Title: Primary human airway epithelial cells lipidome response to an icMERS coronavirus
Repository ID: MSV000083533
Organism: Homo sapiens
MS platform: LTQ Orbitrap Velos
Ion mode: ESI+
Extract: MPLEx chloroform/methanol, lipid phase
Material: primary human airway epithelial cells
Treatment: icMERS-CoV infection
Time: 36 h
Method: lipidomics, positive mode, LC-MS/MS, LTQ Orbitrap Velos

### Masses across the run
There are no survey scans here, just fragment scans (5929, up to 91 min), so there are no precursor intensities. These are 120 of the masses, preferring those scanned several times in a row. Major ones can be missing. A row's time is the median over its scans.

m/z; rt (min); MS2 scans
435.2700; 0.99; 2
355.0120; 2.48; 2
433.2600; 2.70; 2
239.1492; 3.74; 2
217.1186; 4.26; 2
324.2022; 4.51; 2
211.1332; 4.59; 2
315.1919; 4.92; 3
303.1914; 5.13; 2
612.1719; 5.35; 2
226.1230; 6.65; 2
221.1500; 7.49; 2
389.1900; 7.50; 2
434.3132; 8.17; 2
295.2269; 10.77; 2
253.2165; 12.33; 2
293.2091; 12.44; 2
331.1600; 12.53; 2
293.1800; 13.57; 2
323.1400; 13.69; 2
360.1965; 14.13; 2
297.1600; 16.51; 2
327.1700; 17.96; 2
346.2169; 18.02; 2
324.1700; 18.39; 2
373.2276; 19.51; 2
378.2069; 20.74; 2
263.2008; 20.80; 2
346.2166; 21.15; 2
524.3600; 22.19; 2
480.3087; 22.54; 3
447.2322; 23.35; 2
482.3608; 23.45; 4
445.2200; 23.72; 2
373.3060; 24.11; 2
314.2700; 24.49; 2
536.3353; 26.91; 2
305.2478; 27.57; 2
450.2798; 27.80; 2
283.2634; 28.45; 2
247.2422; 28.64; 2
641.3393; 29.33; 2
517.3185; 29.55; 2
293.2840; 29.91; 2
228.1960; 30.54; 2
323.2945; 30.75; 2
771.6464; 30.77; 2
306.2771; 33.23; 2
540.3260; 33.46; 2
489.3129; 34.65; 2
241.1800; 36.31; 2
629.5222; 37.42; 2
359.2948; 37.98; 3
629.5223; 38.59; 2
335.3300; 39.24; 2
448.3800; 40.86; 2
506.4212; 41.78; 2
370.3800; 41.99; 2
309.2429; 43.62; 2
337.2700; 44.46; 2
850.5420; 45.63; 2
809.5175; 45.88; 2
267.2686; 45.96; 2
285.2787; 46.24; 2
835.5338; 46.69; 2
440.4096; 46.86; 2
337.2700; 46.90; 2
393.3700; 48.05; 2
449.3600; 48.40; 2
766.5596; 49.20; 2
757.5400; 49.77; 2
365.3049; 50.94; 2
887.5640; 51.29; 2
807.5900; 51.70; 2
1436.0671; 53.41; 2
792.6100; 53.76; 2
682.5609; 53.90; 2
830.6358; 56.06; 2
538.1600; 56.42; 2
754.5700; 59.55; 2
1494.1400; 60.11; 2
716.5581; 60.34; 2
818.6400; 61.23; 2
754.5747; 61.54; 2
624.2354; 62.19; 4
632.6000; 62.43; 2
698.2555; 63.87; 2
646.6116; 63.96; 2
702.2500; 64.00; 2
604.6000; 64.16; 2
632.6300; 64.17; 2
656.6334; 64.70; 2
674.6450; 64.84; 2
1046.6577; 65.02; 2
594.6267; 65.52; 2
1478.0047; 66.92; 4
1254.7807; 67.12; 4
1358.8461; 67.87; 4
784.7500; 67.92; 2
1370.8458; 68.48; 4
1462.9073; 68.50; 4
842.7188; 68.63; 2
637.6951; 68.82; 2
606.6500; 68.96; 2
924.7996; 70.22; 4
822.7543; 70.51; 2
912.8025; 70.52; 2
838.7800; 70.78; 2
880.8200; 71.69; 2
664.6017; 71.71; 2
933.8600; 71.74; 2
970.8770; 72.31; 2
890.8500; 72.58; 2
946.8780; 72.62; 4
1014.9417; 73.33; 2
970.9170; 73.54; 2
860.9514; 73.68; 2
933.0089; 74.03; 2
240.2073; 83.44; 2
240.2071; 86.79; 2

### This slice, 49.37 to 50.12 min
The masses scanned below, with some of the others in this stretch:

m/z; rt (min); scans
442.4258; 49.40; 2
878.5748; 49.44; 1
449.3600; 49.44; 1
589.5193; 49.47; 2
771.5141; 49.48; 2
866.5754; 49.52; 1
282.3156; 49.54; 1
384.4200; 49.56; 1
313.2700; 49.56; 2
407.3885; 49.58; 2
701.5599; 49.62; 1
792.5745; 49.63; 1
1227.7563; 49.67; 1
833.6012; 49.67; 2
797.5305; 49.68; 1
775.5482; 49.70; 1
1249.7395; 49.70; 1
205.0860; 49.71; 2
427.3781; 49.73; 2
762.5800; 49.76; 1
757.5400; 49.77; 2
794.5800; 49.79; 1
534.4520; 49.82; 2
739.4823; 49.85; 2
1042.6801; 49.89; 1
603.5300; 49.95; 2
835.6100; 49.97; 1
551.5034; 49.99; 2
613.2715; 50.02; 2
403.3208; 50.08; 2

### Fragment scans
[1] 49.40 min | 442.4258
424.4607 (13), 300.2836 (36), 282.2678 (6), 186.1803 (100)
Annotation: Ion formula C27H56NO3+; adduct and structure open. This scan alone may not settle the call. Some main peaks are unassigned, so the spectrum may be mixed.

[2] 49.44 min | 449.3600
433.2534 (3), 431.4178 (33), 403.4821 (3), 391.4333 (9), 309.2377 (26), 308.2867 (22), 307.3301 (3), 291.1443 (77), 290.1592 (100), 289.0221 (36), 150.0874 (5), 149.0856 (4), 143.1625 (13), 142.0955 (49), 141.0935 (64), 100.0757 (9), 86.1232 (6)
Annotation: Ion formula C26H50NaO4+; adduct and structure open. Another ion of the same compound would help confirm this. Some main peaks are unassigned, so the spectrum may be mixed.

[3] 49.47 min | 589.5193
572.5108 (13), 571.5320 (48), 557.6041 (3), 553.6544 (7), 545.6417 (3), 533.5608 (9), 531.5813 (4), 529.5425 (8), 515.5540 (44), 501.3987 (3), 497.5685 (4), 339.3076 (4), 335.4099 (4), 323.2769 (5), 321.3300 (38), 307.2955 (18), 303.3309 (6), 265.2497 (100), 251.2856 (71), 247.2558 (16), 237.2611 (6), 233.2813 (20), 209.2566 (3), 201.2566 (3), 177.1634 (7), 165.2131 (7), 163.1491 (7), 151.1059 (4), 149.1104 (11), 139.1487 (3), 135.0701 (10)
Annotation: Ion formula C38H69O4+; adduct and structure open. This scan alone may not settle the call.

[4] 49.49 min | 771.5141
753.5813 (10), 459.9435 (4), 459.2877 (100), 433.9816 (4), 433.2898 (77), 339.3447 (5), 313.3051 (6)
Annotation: Ion C40H77NaO10P+, likely [M+Na]+ of C40H77O10P; structure open. (p = 0.72) Likely class: Glycerophospholipids. This scan alone may not settle the call.

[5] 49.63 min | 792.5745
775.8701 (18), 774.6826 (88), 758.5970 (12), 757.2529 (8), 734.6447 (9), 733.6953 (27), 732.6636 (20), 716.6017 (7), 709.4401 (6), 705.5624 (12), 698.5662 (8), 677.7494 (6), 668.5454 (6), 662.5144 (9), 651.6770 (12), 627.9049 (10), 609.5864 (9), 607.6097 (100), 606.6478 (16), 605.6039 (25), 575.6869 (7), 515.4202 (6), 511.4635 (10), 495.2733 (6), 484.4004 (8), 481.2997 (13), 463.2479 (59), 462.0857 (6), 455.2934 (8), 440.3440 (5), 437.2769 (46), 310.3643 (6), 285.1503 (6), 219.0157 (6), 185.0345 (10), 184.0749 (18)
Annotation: Best ion formula, uncertain: C42H83NO10P+.

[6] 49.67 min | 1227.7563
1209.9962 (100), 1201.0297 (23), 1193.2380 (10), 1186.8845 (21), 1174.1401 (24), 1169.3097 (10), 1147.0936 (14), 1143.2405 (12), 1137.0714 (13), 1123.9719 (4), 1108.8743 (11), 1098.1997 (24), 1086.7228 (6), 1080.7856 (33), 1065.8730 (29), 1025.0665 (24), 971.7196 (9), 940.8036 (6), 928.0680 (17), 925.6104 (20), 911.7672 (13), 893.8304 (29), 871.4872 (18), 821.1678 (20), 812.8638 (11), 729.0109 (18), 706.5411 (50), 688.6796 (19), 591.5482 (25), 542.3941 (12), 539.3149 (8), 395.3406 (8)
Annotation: Best ion formula, uncertain: C60H111N2O23+. Another ion of the same compound would help confirm this. Some main peaks are unassigned, so the spectrum may be mixed.

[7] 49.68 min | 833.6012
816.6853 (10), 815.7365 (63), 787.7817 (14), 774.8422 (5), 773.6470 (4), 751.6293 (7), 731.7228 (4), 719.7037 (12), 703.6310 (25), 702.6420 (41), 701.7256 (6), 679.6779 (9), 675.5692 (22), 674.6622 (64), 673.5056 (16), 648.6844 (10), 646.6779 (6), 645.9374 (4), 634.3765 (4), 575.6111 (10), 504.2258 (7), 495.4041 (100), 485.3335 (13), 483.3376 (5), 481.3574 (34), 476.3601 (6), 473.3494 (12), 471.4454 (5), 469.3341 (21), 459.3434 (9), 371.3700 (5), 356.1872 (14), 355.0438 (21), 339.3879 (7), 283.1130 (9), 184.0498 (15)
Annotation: Best ion formula, uncertain: C44H86N2O10P+. Another ion of the same compound would help confirm this. (p = 0.58).
Peak assignments:
  356.1872 = C21H26NO4+
  459.3434 = C24H47N2O6+
  469.3341 = C26H48NO4P+•
  476.3601 = C25H50NO7+
  481.3574 = C27H50N2O3P+
  483.3376 = C26H48N2O4P+
  495.4041 = C30H55O5+
  575.6111 = C40H79O+

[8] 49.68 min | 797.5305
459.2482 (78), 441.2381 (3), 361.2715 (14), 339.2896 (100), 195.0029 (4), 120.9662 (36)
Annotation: Best ion formula, uncertain: C42H79NaO10P+.
Peak assignments:
  195.0029 = C3H9NaO6P+
  339.2896 = C21H39O3+
  361.2715 = C21H38NaO3+

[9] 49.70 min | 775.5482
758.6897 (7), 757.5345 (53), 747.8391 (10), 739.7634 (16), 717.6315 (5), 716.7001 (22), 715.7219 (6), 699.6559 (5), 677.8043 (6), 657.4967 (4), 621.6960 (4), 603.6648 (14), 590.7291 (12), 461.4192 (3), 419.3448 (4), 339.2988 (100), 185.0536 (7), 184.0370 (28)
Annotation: Best ion formula, uncertain: C42H80O10P+. This scan alone may not settle the call. Some main peaks are unassigned, so the spectrum may be mixed.

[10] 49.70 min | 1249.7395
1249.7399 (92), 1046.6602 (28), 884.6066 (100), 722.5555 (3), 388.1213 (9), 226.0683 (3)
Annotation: Tentatively CCCCCCCCCCCCCC=CC(O)C(COC1OC(CO)C(OC2OC(CO)C(OC3OC(CO)C(O)C(O)C3NC(C)=O)C(OC3OC(CO)C(O)C(O)C3O)C2O)C(O)C1O)NC(=O)CCCCCCCCCCCCCCC or a related isomer (C60H110N2O23, [M+Na]+). (p = 0.52). Likely class: Sphingolipids.
Peak assignments:
  388.1213 = C14H23NNaO10+
  1046.6602 = C52H97NNaO18+
  1249.7399 = precursor

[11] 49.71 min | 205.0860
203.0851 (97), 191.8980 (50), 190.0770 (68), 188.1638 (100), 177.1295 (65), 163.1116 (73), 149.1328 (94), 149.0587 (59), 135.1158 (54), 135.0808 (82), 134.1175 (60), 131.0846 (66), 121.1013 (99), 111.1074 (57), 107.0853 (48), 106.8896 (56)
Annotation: Best ion formula, uncertain: C12H13O3+. This scan alone may not settle the call.

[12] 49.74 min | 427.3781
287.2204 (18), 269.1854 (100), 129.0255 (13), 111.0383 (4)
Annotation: Ion formula C26H51O4+; adduct and structure open. This scan alone may not settle the call. Some main peaks are unassigned, so the spectrum may be mixed.

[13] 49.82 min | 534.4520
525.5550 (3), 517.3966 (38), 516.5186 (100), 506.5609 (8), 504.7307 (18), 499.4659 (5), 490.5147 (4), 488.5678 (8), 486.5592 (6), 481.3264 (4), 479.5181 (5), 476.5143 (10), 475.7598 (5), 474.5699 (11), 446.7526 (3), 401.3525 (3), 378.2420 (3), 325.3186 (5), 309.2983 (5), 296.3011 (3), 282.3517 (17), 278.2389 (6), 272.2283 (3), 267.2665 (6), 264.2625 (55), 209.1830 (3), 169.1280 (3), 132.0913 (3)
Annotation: Best ion formula, uncertain: C33H60NO4+. This scan alone may not settle the call.

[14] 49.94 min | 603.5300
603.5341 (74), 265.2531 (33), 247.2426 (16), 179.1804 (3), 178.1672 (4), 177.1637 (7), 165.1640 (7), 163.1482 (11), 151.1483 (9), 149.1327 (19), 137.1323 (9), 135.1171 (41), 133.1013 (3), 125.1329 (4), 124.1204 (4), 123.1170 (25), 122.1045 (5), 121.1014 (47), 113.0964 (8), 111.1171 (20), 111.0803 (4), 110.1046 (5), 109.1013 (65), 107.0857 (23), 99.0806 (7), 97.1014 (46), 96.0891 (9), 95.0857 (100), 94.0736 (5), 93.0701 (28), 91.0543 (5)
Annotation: Small ions: 165.1640 C12H21+, 163.1482 C12H19+, 151.1483 C11H19+, 149.1327 C11H17+, 137.1323 C10H17+, 135.1171 C10H15+, 123.1170 C9H15+, 121.1014 C9H13+, 113.0964 C7H13O+, 111.1171 C8H15+, 109.1013 C8H13+, 107.0857 C8H11+, 97.1014 C7H13+, 95.0857 C7H11+, 93.0701 C7H9+, 91.0543 C7H7+. No confident formula. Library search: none.

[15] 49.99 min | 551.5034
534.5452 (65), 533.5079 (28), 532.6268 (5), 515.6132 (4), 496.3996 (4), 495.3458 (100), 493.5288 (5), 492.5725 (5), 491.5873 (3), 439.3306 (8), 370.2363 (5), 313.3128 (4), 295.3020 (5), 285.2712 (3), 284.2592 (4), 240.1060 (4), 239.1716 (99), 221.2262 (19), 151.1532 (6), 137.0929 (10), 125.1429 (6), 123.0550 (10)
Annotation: Ion formula C35H67O4+; adduct and structure open. This scan alone may not settle the call.

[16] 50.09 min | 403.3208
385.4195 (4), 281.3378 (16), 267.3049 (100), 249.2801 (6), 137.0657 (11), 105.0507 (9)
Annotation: Ion C26H43O3+, likely [M+H]+ of C26H42O3; structure open. This scan alone may not settle the call. (p = 0.81).
Possible structures for C26H42O3 [M+H]+ (probability):
  phenacyl octadecanoate, CCCCCCCCCCCCCCCCCC(=O)OCC(=O)c1ccccc1: 35%
  2-(4-hydroxyphenyl)ethenyl octadecanoate, CCCCCCCCCCCCCCCCCC(=O)OC=Cc1ccc(O)cc1: 4%
  other: 61%
Peak assignments:
  267.3049 = C19H39+

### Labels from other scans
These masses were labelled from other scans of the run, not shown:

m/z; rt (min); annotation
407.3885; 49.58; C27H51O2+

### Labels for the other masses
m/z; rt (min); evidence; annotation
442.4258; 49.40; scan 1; probably C27H56NO3+ (the spectrum may be mixed)
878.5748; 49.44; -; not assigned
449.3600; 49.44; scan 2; probably C26H50NaO4+ (the spectrum may be mixed)
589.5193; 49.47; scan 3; probably C38H69O4+
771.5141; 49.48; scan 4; probably C40H77O10P [M+Na]+
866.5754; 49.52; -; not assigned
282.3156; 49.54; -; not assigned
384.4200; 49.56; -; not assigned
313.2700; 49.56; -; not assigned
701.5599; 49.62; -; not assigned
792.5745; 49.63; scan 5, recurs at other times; tentatively C42H83NO10P+ (perhaps background, or a peak's tail)
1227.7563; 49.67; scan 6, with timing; probably [M+H]+ of the molecule that gives 1249.7395 (C60H110N2O23)
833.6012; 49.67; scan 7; tentatively C44H86N2O10P+
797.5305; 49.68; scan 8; tentatively C42H79NaO10P+
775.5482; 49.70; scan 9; tentatively C42H80O10P+ (the spectrum may be mixed)
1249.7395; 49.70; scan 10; tentatively CCCCCCCCCCCCCC=CC(O)C(COC1OC(CO)C(OC2OC(CO)C(OC3OC(CO)C(O)C(O)C3NC(C)=O)C(OC3OC(CO)C(O)C(O)C3O)C2O)C(O)C1O)NC(=O)CCCCCCCCCCCCCCC or an isomer, C60H110N2O23 [M+Na]+
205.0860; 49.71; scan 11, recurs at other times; tentatively C12H13O3+ (perhaps background, or a peak's tail)
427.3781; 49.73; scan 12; probably C26H51O4+ (the spectrum may be mixed)
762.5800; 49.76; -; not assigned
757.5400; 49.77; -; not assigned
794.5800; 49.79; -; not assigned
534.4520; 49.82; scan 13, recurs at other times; tentatively C33H60NO4+ (perhaps background, or a peak's tail)
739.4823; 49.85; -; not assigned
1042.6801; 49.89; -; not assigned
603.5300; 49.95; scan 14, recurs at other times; not assigned (perhaps background, or a peak's tail)
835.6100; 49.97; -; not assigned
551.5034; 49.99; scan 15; probably C35H67O4+
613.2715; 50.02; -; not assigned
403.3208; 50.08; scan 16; probably C26H42O3 [M+H]+

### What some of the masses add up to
- At 49.70 min, 2 masses probably come from one molecule, tentatively CCCCCCCCCCCCCC=CC(O)C(COC1OC(CO)C(OC2OC(CO)C(OC3OC(CO)C(O)C(O)C3NC(C)=O)C(OC3OC(CO)C(O)C(O)C3O)C2O)C(O)C1O)NC(=O)CCCCCCCCCCCCCCC or an isomer (C60H110N2O23): 1249.7395 [M+Na]+ and 1227.7563 [M+H]+.